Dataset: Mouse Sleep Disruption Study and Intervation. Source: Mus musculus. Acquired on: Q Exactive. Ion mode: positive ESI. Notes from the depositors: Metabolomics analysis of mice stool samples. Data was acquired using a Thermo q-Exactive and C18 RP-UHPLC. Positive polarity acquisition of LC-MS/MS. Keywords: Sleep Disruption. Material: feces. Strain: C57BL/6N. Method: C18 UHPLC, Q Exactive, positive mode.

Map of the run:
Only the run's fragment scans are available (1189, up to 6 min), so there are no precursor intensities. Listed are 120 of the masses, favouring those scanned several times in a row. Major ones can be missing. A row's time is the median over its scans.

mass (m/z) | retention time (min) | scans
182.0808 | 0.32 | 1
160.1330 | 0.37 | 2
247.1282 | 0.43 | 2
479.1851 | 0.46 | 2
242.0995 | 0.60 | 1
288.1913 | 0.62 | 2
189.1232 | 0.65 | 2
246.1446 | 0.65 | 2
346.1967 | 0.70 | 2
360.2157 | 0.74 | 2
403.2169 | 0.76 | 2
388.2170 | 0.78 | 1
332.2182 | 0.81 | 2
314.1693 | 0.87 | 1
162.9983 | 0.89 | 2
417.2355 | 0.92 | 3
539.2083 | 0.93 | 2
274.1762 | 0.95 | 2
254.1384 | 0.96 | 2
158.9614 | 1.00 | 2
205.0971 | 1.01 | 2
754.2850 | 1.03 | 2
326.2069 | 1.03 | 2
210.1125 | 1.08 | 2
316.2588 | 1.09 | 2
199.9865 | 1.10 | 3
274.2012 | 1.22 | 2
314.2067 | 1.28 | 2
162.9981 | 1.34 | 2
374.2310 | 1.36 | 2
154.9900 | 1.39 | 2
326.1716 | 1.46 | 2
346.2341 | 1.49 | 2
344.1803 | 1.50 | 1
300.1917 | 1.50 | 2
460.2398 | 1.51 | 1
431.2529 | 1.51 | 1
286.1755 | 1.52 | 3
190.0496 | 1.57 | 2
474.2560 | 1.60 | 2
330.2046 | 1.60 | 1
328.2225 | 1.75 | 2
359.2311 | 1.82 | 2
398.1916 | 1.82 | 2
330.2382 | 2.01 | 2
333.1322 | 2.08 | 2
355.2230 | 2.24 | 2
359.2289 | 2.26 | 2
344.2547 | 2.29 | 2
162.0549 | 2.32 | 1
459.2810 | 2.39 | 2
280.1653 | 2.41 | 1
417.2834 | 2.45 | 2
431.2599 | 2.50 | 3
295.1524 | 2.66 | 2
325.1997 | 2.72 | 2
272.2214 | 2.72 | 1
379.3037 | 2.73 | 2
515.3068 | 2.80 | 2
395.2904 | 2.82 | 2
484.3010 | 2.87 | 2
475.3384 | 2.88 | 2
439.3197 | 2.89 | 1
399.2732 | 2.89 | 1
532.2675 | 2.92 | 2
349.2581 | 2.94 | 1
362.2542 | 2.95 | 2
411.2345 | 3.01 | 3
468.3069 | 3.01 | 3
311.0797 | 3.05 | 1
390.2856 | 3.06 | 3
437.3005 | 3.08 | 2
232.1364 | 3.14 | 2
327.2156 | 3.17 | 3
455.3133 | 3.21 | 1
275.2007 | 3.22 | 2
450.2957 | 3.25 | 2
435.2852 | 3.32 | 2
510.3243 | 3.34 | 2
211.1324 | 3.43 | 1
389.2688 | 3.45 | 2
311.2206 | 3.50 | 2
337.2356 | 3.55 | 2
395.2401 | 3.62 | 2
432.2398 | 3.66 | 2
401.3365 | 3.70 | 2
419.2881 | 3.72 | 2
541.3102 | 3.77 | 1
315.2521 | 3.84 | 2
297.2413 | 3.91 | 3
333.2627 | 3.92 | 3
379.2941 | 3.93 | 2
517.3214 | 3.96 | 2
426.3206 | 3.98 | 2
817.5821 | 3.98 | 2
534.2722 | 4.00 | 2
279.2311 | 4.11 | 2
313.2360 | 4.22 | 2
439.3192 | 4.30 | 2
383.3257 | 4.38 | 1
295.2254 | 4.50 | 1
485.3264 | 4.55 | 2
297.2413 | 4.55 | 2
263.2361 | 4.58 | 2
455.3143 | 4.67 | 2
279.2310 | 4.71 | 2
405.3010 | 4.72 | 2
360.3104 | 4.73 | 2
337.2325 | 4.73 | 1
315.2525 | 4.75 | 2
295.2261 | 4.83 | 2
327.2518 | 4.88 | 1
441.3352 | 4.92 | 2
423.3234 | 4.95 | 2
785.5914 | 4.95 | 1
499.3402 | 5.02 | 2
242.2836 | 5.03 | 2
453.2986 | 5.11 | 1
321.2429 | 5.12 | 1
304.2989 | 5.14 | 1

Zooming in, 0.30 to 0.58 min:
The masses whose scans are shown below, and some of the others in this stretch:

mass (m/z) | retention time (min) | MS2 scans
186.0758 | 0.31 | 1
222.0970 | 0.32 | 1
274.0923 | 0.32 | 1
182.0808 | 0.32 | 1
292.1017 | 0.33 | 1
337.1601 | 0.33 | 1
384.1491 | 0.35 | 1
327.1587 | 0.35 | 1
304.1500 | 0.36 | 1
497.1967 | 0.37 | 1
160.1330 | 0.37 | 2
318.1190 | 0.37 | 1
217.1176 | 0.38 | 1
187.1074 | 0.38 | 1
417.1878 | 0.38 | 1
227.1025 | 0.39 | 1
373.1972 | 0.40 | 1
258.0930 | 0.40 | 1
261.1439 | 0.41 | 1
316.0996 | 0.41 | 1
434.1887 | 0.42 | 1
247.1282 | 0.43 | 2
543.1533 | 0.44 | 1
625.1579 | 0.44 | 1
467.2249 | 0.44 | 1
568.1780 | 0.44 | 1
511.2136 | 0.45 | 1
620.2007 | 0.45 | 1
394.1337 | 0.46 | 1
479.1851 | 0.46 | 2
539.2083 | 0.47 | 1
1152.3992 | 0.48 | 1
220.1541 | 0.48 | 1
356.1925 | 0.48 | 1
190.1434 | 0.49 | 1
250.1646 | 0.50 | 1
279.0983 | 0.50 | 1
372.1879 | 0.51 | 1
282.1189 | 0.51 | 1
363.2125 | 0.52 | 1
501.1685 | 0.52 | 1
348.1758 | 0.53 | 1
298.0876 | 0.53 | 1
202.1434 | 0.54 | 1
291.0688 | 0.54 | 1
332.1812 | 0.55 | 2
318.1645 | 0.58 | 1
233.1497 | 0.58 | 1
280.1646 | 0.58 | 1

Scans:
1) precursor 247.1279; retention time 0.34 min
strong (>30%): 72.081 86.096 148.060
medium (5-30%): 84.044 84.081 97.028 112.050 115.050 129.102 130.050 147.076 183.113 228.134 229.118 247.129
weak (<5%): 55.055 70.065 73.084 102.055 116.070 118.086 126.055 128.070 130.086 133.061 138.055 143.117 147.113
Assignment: C10H19N2O5+; most likely C10H18N2O5 as [M+H]+. No structure assigned. Estimated probability 0.91. Likely class: Carboxylic acids and derivatives.
Assigned peaks: 247.129 C10H19N2O5+ precursor; 229.118 C10H17N2O4+ (H2O lost); 183.113 C9H15N2O2+ (CH2O2 + H2O lost); 148.060 C5H10NO4+ (C5H9NO lost); 147.076 C5H11N2O3+; 130.050 C5H8NO3+; 129.102 C6H13N2O+; 118.086 C5H12NO2+; 115.050 C4H7N2O2+; 97.028 C5H5O2+; 86.096 C5H12N+; 84.081 C5H10N+; 84.044 C4H6NO+; 72.081 C4H10N+; 70.065 C4H8N+; 55.055 C4H7+
Chance of each structure for C10H18N2O5 [M+H]+: Val-Glu, CC(C)C(N)C(=O)NC(CCC(=O)O)C(=O)O: 0.15; other: 0.85

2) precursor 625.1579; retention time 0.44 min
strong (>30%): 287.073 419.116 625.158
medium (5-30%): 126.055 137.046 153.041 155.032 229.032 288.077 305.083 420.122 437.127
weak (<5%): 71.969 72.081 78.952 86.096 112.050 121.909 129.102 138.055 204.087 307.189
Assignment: C22H34NaO19+; most likely C22H34O19 as [M+Na]+. No structure assigned. Estimated probability 0.80. Likely class: Organooxygen compounds.
Assigned peaks: 625.158 C22H34NaO19+ precursor; 305.083 C10H18NaO9+; 287.073 C10H16NaO8+; 229.032 C7H10NaO7+; 155.032 C5H8NaO4+
Chance of each structure for C22H34O19 [M+Na]+: Ribocitrin, O=C(O)CCC(CC(=O)O)(OC1OC(CO)C(OC2OC(CO)C(O)C2OC2OC(CO)C(O)C2O)C1O)C(=O)O: 0.46; O=C(O)CCC(CC(=O)O)(OC1OC(CO)C(OC2OC(CO)C(O)C2O)C1OC1OC(CO)C(O)C1O)C(=O)O: 0.18; other: 0.36

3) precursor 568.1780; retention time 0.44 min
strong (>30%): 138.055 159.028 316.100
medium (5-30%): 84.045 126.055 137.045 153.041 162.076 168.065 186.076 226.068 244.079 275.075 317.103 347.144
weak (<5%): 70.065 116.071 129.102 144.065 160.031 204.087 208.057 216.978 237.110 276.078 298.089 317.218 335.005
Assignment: Small ions: 84.045 C4H6NO+. Ranked ion formulas (unconfirmed): C27H31NNaO11+, score 0.24.

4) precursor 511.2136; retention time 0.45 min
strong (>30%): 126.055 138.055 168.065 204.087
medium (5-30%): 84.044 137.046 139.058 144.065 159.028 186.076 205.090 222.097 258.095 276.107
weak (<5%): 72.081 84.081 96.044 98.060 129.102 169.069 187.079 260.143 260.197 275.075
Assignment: The ion is C20H35N2O13+. Estimated probability 1.00. Likely class: Organooxygen compounds.
Assigned peaks: 276.107 C11H18NO7+; 222.097 C8H16NO6+; 204.087 C8H14NO5+; 186.076 C8H12NO4+; 168.065 C8H10NO3+; 159.028 C6H7O5+; 144.065 C6H10NO3+; 138.055 C7H8NO2+; 126.055 C6H8NO2+; 98.060 C5H8NO+; 96.044 C5H6NO+; 84.044 C4H6NO+

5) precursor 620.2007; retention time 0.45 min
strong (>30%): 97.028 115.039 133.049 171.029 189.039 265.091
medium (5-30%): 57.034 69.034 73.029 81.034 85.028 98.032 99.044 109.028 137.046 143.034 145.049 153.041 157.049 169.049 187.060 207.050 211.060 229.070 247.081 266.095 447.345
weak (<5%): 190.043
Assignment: Comes out with scan 2, and together they fit one molecule, C22H34O19, as [M+Na]+ there and [M+NH4]+ here. So this ion is probably C22H38NO19+.
Assigned peaks: 265.091 C10H17O8+; 247.081 C10H15O7+; 229.070 C10H13O6+; 211.060 C10H11O5+; 207.050 C7H11O7+; 189.039 C7H9O6+; 187.060 C8H11O5+; 171.029 C7H7O5+; 169.049 C8H9O4+; 157.049 C7H9O4+; 145.049 C6H9O4+; 143.034 C6H7O4+; 133.049 C5H9O4+; 115.039 C5H7O3+; 109.028 C6H5O2+; 99.044 C5H7O2+; 97.028 C5H5O2+; 85.028 C4H5O2+; 81.034 C5H5O+; 73.029 C3H5O2+; 69.034 C4H5O+; 57.034 C3H5O+
Chance of each structure for C22H34O19 [M+NH4]+: Ribocitrin, O=C(O)CCC(CC(=O)O)(OC1OC(CO)C(OC2OC(CO)C(O)C2OC2OC(CO)C(O)C2O)C1O)C(=O)O: 0.43; O=C(O)CCC(CC(=O)O)(OC1OC(CO)C(OC2OC(CO)C(O)C2O)C1OC1OC(CO)C(O)C1O)C(=O)O: 0.11; other: 0.46

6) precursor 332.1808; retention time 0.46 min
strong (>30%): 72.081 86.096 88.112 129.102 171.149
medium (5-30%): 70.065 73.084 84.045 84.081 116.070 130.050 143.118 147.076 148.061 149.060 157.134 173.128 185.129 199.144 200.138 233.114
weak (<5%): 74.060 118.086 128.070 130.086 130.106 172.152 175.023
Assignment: C14H26N3O6+; most likely C14H25N3O6 as [M+H]+. No structure assigned. Estimated probability 0.98.
Assigned peaks: 233.114 C9H17N2O5+ (C5H9NO lost); 200.138 C9H18N3O2+; 199.144 C10H19N2O2+; 185.129 C9H17N2O2+; 173.128 C8H17N2O2+; 171.149 C9H19N2O+; 157.134 C8H17N2O+; 149.060 C9H9O2+; 148.061 C5H10NO4+; 147.076 C5H11N2O3+; 143.118 C7H15N2O+; 130.086 C6H12NO2+; 130.050 C5H8NO3+; 129.102 C6H13N2O+; 128.070 C6H10NO2+; 118.086 C5H12NO2+; 116.070 C5H10NO2+; 88.112 C5H14N+; 86.096 C5H12N+; 84.081 C5H10N+; 84.045 C4H6NO+; 72.081 C4H10N+; 70.065 C4H8N+
Chance of each structure for C14H25N3O6 [M+H]+: Val-Val-Asp, CC(C)C(N)C(=O)NC(C(=O)NC(CC(=O)O)C(=O)O)C(C)C: 0.16; other: 0.84

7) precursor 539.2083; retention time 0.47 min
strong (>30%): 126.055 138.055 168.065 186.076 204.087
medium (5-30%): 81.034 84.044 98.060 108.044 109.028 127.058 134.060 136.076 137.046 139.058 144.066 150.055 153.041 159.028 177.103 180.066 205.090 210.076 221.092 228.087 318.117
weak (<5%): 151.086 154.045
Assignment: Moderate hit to (NAG)(DAM)-None, OC1C(O)C(CO)OC(OC2C(COC(C)=O)OC(O)C(NC(C)=O)C2OC(C)C(=O)O)C1NC(C)=O; C21H34N2O14 as [M+H]+. The formula is firmer than the structure. Class: Organic oxygen compounds > Organooxygen compounds.
Assigned peaks: 210.076 C10H12NO4+; 204.087 C8H14NO5+; 186.076 C8H12NO4+; 168.065 C8H10NO3+; 150.055 C8H8NO2+; 144.066 C6H10NO3+; 138.055 C7H8NO2+; 126.055 C6H8NO2+; 109.028 C6H5O2+; 108.044 C6H6NO+; 84.044 C4H6NO+

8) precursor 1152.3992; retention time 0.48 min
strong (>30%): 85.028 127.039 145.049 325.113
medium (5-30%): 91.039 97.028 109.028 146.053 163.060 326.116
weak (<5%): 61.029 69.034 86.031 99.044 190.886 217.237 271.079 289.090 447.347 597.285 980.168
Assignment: Small ions: 91.039 C3H7O3+, 85.028 C4H5O2+.

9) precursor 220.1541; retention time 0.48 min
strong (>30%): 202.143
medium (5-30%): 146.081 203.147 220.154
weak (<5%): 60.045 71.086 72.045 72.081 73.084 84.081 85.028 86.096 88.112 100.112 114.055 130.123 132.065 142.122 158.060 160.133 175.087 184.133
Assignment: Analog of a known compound (CCCC(C)NC(C=O)C(O)C(O)C(O)CO); mass difference -30.0106, -CH2O. (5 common, 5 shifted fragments) Ion C10H22NO4+, neutral C10H21NO4. The scaffold is a hypothesis.
Assigned peaks: 220.154 C10H22NO4+ precursor; 202.143 C10H20NO3+ (H2O lost); 184.133 C10H18NO2+ (2 H2O lost); 142.122 C8H16NO+ (C2H6O3 lost); 132.065 C5H10NO3+ (C5H12O lost); 130.123 C7H16NO+ (C3H6O3 lost); 114.055 C5H8NO2+; 100.112 C6H14N+; 85.028 C4H5O2+; 72.045 C3H6NO+; 71.086 C5H11+; 60.045 C2H6NO+

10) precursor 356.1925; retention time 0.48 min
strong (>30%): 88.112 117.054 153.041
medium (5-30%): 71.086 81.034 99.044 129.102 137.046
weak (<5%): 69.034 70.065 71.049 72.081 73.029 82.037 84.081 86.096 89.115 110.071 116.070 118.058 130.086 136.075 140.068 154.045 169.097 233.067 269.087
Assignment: Small ions: 117.054 C5H9O3+, 88.112 C5H14N+, 71.086 C5H11+.

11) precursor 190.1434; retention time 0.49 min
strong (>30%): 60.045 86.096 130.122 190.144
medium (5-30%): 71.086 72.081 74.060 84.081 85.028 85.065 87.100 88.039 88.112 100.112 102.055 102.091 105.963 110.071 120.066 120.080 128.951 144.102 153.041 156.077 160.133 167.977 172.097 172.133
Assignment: The ion is C9H20NO3+. Estimated probability 0.98.
Assigned peaks: 190.144 C9H20NO3+ precursor; 172.133 C9H18NO2+ (H2O lost); 160.133 C8H18NO2+ (CH2O lost); 144.102 C7H14NO2+ (C2H6O lost); 130.122 C7H16NO+ (C2H4O2 lost); 120.080 C8H10N+; 120.066 C4H10NO3+ (C5H10 lost); 102.091 C5H12NO+ (C4H8O2 lost); 102.055 C4H8NO2+ (C5H12O lost); 100.112 C6H14N+ (C3H6O3 lost); 88.112 C5H14N+; 88.039 C3H6NO2+; 86.096 C5H12N+; 85.065 C5H9O+; 85.028 C4H5O2+; 84.081 C5H10N+; 74.060 C3H8NO+; 72.081 C4H10N+; 71.086 C5H11+; 60.045 C2H6NO+

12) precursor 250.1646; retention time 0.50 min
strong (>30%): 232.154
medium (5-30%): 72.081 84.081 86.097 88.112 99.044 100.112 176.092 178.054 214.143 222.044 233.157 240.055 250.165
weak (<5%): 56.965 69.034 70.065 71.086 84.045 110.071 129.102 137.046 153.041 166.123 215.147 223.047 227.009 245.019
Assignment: C11H24NO5+; most likely C11H23NO5 as [M+H]+. No structure assigned. Estimated probability 0.93. Likely class: Organooxygen compounds.
Assigned peaks: 250.165 C11H24NO5+ precursor; 232.154 C11H22NO4+ (H2O lost); 214.143 C11H20NO3+ (2 H2O lost); 176.092 C7H14NO4+ (C4H10O lost); 100.112 C6H14N+; 99.044 C5H7O2+; 88.112 C5H14N+; 86.097 C5H12N+; 84.081 C5H10N+; 72.081 C4H10N+; 70.065 C4H8N+
Chance of each structure for C11H23NO5 [M+H]+: 3,4,5,6-tetrahydroxy-2-(pentylamino)hexanal, CCCCCNC(C=O)C(O)C(O)C(O)CO: 0.09; CC(C)CCNCC1OC(O)(CO)C(O)C1O: 0.04; CC(C)CCNC(C=O)C(O)C(O)C(O)CO (in silico): 0.03; other: 0.84

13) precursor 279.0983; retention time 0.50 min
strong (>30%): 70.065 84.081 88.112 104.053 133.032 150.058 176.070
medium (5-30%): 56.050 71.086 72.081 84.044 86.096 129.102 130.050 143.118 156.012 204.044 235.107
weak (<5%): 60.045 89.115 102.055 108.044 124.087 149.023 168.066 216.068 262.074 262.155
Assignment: Likely gamma-Glutamylmethionine, CSCCC(NC(=O)CCC(N)C(=O)O)C(=O)O or a close isomer (C10H18N2O5S, [M+H]+). Estimated probability 0.79. Likely class: Carboxylic acids and derivatives. A better scan would help confirm this.
Assigned peaks: 216.068 C9H14NO3S+ (CH5NO2 lost); 176.070 C10H10NO2+; 168.066 C8H10NO3+; 150.058 C5H12NO2S+; 143.118 C7H15N2O+; 133.032 C5H9O2S+; 130.050 C5H8NO3+; 129.102 C6H13N2O+; 104.053 C4H10NS+; 102.055 C4H8NO2+; 88.112 C5H14N+; 86.096 C5H12N+; 84.081 C5H10N+; 84.044 C4H6NO+; 72.081 C4H10N+; 71.086 C5H11+; 70.065 C4H8N+; 56.050 C3H6N+
Chance of each structure for C10H18N2O5S [M+H]+: gamma-Glutamylmethionine, CSCCC(NC(=O)CCC(N)C(=O)O)C(=O)O: 0.36; other: 0.64

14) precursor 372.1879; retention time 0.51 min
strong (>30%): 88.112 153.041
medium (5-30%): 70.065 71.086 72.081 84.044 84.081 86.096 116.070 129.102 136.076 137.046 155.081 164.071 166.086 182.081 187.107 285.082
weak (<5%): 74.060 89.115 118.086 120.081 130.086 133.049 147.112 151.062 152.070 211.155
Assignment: Small ions: 116.070 C5H10NO2+, 88.112 C5H14N+, 86.096 C5H12N+, 84.081 C5H10N+, 84.044 C4H6NO+, 72.081 C4H10N+, 71.086 C5H11+, 70.065 C4H8N+. Often a marker: 86.096 (leucine or isoleucine immonium), 84.081 (lysine or pipecolate immonium), 70.065 (proline immonium); isomers are possible.

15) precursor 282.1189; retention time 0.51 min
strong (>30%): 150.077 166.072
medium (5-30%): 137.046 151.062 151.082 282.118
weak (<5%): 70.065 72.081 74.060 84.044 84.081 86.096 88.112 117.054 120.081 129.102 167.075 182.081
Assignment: The ion is C11H16N5O4+. Estimated probability 1.00.
Assigned peaks: 282.118 C11H16N5O4+ precursor; 166.072 C6H8N5O+; 151.062 C6H7N4O+; 150.077 C6H8N5+; 137.046 C5H5N4O+

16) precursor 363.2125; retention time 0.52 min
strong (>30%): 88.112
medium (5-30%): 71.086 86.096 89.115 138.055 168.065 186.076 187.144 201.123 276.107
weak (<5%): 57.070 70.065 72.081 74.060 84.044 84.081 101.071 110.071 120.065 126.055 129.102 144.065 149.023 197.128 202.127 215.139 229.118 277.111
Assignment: Small ions: 88.112 C5H14N+, 86.096 C5H12N+, 71.086 C5H11+. Ranked ion formulas (unconfirmed): C16H31N2O7+, score 0.36.

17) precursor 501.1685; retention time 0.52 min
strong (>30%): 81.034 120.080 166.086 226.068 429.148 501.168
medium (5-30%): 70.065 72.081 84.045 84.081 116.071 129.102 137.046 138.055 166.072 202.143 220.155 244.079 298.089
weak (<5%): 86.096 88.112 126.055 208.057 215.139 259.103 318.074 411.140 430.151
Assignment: Tentatively (NAG)(anNAM)-None, CC(=O)NC1C(OC2C3COC(O3)C(NC(C)=O)C2OC(C)C(=O)O)OC(CO)C(O)C1O (C19H30N2O12, [M+Na]+). Estimated probability 0.69.
Assigned peaks: 501.168 C19H30N2NaO12+ precursor; 298.089 C11H17NNaO7+; 244.079 C8H15NNaO6+; 226.068 C8H13NNaO5+; 220.155 C10H22NO4+; 215.139 C10H19N2O3+; 208.057 C8H11NNaO4+; 202.143 C10H20NO3+; 166.086 C9H12NO2+; 138.055 C7H8NO2+; 129.102 C6H13N2O+; 126.055 C6H8NO2+; 120.080 C8H10N+; 116.071 C5H10NO2+; 88.112 C5H14N+; 86.096 C5H12N+; 84.081 C5H10N+; 84.045 C4H6NO+; 81.034 C5H5O+; 72.081 C4H10N+; 70.065 C4H8N+
Chance of each structure for C19H30N2O12 [M+Na]+: (NAG)(anNAM)-None, CC(=O)NC1C(OC2C3COC(O3)C(NC(C)=O)C2OC(C)C(=O)O)OC(CO)C(O)C1O: 0.69; other: 0.31

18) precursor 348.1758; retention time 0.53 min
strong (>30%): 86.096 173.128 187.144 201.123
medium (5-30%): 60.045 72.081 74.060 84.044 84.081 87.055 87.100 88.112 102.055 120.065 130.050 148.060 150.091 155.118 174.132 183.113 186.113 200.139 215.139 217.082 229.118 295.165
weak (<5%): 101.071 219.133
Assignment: C14H26N3O7+; most likely C14H25N3O7 as [M+H]+. No structure assigned. Estimated probability 0.97. Likely class: Polypeptides.
Assigned peaks: 229.118 C10H17N2O4+; 219.133 C9H19N2O4+; 217.082 C8H13N2O5+; 215.139 C10H19N2O3+; 201.123 C9H17N2O3+; 200.139 C9H18N3O2+; 187.144 C9H19N2O2+; 186.113 C9H16NO3+; 183.113 C9H15N2O2+; 173.128 C8H17N2O2+; 155.118 C8H15N2O+; 150.091 C9H12NO+; 148.060 C5H10NO4+; 130.050 C5H8NO3+; 120.065 C4H10NO3+; 102.055 C4H8NO2+; 101.071 C4H9N2O+; 88.112 C5H14N+; 87.055 C3H7N2O+; 86.096 C5H12N+; 84.081 C5H10N+; 84.044 C4H6NO+; 74.060 C3H8NO+; 72.081 C4H10N+; 60.045 C2H6NO+
Chance of each structure for C14H25N3O7 [M+H]+: Leu-Ser-Glu, CC(C)CC(N)C(=O)NC(CO)C(=O)NC(CCC(=O)O)C(=O)O: 0.17; other: 0.83

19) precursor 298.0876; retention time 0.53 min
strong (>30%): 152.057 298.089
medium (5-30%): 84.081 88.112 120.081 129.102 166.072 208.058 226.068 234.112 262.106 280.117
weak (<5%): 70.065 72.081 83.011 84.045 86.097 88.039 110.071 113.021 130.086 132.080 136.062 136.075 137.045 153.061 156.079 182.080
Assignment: Small ions: 120.081 C8H10N+, 88.112 C5H14N+, 84.081 C5H10N+.

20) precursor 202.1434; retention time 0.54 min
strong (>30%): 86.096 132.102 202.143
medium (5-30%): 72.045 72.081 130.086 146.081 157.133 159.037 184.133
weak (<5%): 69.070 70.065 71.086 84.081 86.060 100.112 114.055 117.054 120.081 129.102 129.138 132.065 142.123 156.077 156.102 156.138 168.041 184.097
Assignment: The ion is C10H20NO3+. Estimated probability 1.00. Likely class: Carboxylic acids and derivatives.
Assigned peaks: 202.143 C10H20NO3+ precursor; 184.133 C10H18NO2+ (H2O lost); 146.081 C6H12NO3+ (C4H8 lost); 132.102 C6H14NO2+ (C4H6O lost); 130.086 C6H12NO2+ (C4H8O lost); 120.081 C8H10N+; 114.055 C5H8NO2+ (C5H12O lost); 86.096 C5H12N+; 84.081 C5H10N+; 72.081 C4H10N+; 72.045 C3H6NO+; 70.065 C4H8N+

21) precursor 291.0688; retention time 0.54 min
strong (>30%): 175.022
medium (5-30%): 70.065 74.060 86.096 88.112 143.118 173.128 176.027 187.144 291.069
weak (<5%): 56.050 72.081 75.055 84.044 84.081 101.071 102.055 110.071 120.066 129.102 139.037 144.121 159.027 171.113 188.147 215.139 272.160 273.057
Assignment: C10H12N4NaO5+; most likely C10H12N4O5 as [M+Na]+. No structure assigned. Another ion of the same compound would help confirm this. Estimated probability 0.75.
Assigned peaks: 291.069 C10H12N4NaO5+ precursor; 175.022 C5H4N4NaO2+; 120.066 C4H10NO3+; 84.081 C5H10N+; 74.060 C3H8NO+; 70.065 C4H8N+

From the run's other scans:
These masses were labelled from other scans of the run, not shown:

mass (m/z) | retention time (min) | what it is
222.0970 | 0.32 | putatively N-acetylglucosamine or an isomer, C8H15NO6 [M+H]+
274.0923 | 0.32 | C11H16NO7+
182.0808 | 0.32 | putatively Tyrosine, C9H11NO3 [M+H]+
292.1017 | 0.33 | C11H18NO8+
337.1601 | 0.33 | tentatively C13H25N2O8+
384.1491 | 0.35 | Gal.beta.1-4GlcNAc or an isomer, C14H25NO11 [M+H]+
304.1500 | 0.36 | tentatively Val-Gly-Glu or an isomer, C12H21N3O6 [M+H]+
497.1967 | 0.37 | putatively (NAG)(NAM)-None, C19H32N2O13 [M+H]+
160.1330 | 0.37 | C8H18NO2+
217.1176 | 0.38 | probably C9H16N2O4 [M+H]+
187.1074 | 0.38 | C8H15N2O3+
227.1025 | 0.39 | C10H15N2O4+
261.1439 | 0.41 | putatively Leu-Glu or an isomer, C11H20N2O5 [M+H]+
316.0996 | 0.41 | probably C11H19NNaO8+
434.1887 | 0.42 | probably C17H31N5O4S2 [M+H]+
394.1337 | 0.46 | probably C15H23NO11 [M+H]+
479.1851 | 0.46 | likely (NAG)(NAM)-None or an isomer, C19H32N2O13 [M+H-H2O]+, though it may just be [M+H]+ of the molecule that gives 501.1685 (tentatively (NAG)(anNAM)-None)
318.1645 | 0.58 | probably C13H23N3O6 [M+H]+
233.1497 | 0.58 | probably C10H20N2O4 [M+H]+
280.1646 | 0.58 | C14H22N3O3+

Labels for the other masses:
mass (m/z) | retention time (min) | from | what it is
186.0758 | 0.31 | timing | probably [M+H-2H2O]+ of the molecule that gives 222.0970 (putatively N-acetylglucosamine or an isomer)
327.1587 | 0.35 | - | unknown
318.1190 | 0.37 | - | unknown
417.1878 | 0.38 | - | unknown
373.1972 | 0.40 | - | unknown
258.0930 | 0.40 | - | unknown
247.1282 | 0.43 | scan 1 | probably C10H18N2O5 [M+H]+
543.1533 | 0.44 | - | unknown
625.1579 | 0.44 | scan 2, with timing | probably [M+Na]+ of the molecule that gives 620.2007 (C22H34O19)
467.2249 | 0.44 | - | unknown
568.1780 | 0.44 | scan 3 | unknown
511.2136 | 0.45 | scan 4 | C20H35N2O13+
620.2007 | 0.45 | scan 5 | probably C22H34O19 [M+NH4]+
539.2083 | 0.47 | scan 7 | tentatively (NAG)(DAM)-None or an isomer, C21H34N2O14 [M+H]+
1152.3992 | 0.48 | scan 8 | unknown
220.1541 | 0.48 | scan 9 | C10H22NO4+
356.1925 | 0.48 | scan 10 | unknown
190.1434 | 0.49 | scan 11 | C9H20NO3+
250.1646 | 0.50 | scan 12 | probably C11H23NO5 [M+H]+
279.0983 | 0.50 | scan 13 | likely gamma-Glutamylmethionine or an isomer, C10H18N2O5S [M+H]+
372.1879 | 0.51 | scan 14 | unknown
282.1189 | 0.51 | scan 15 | C11H16N5O4+
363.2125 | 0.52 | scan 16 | unknown
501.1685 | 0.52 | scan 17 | tentatively (NAG)(anNAM)-None, C19H30N2O12 [M+Na]+
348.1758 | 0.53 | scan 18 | probably C14H25N3O7 [M+H]+
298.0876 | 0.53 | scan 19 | unknown
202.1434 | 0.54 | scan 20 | C10H20NO3+
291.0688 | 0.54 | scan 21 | probably C10H12N4O5 [M+Na]+
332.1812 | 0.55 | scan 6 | probably C14H25N3O6 [M+H]+

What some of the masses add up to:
- At 0.32 min, 2 masses probably come from one molecule, putatively N-acetylglucosamine or an isomer (C8H15NO6): 222.0970 [M+H]+ and 186.0758 [M+H-2H2O]+.
- At 0.45 min, 2 masses probably come from one molecule, C22H34O19: 620.2007 [M+NH4]+ and 625.1579 [M+Na]+.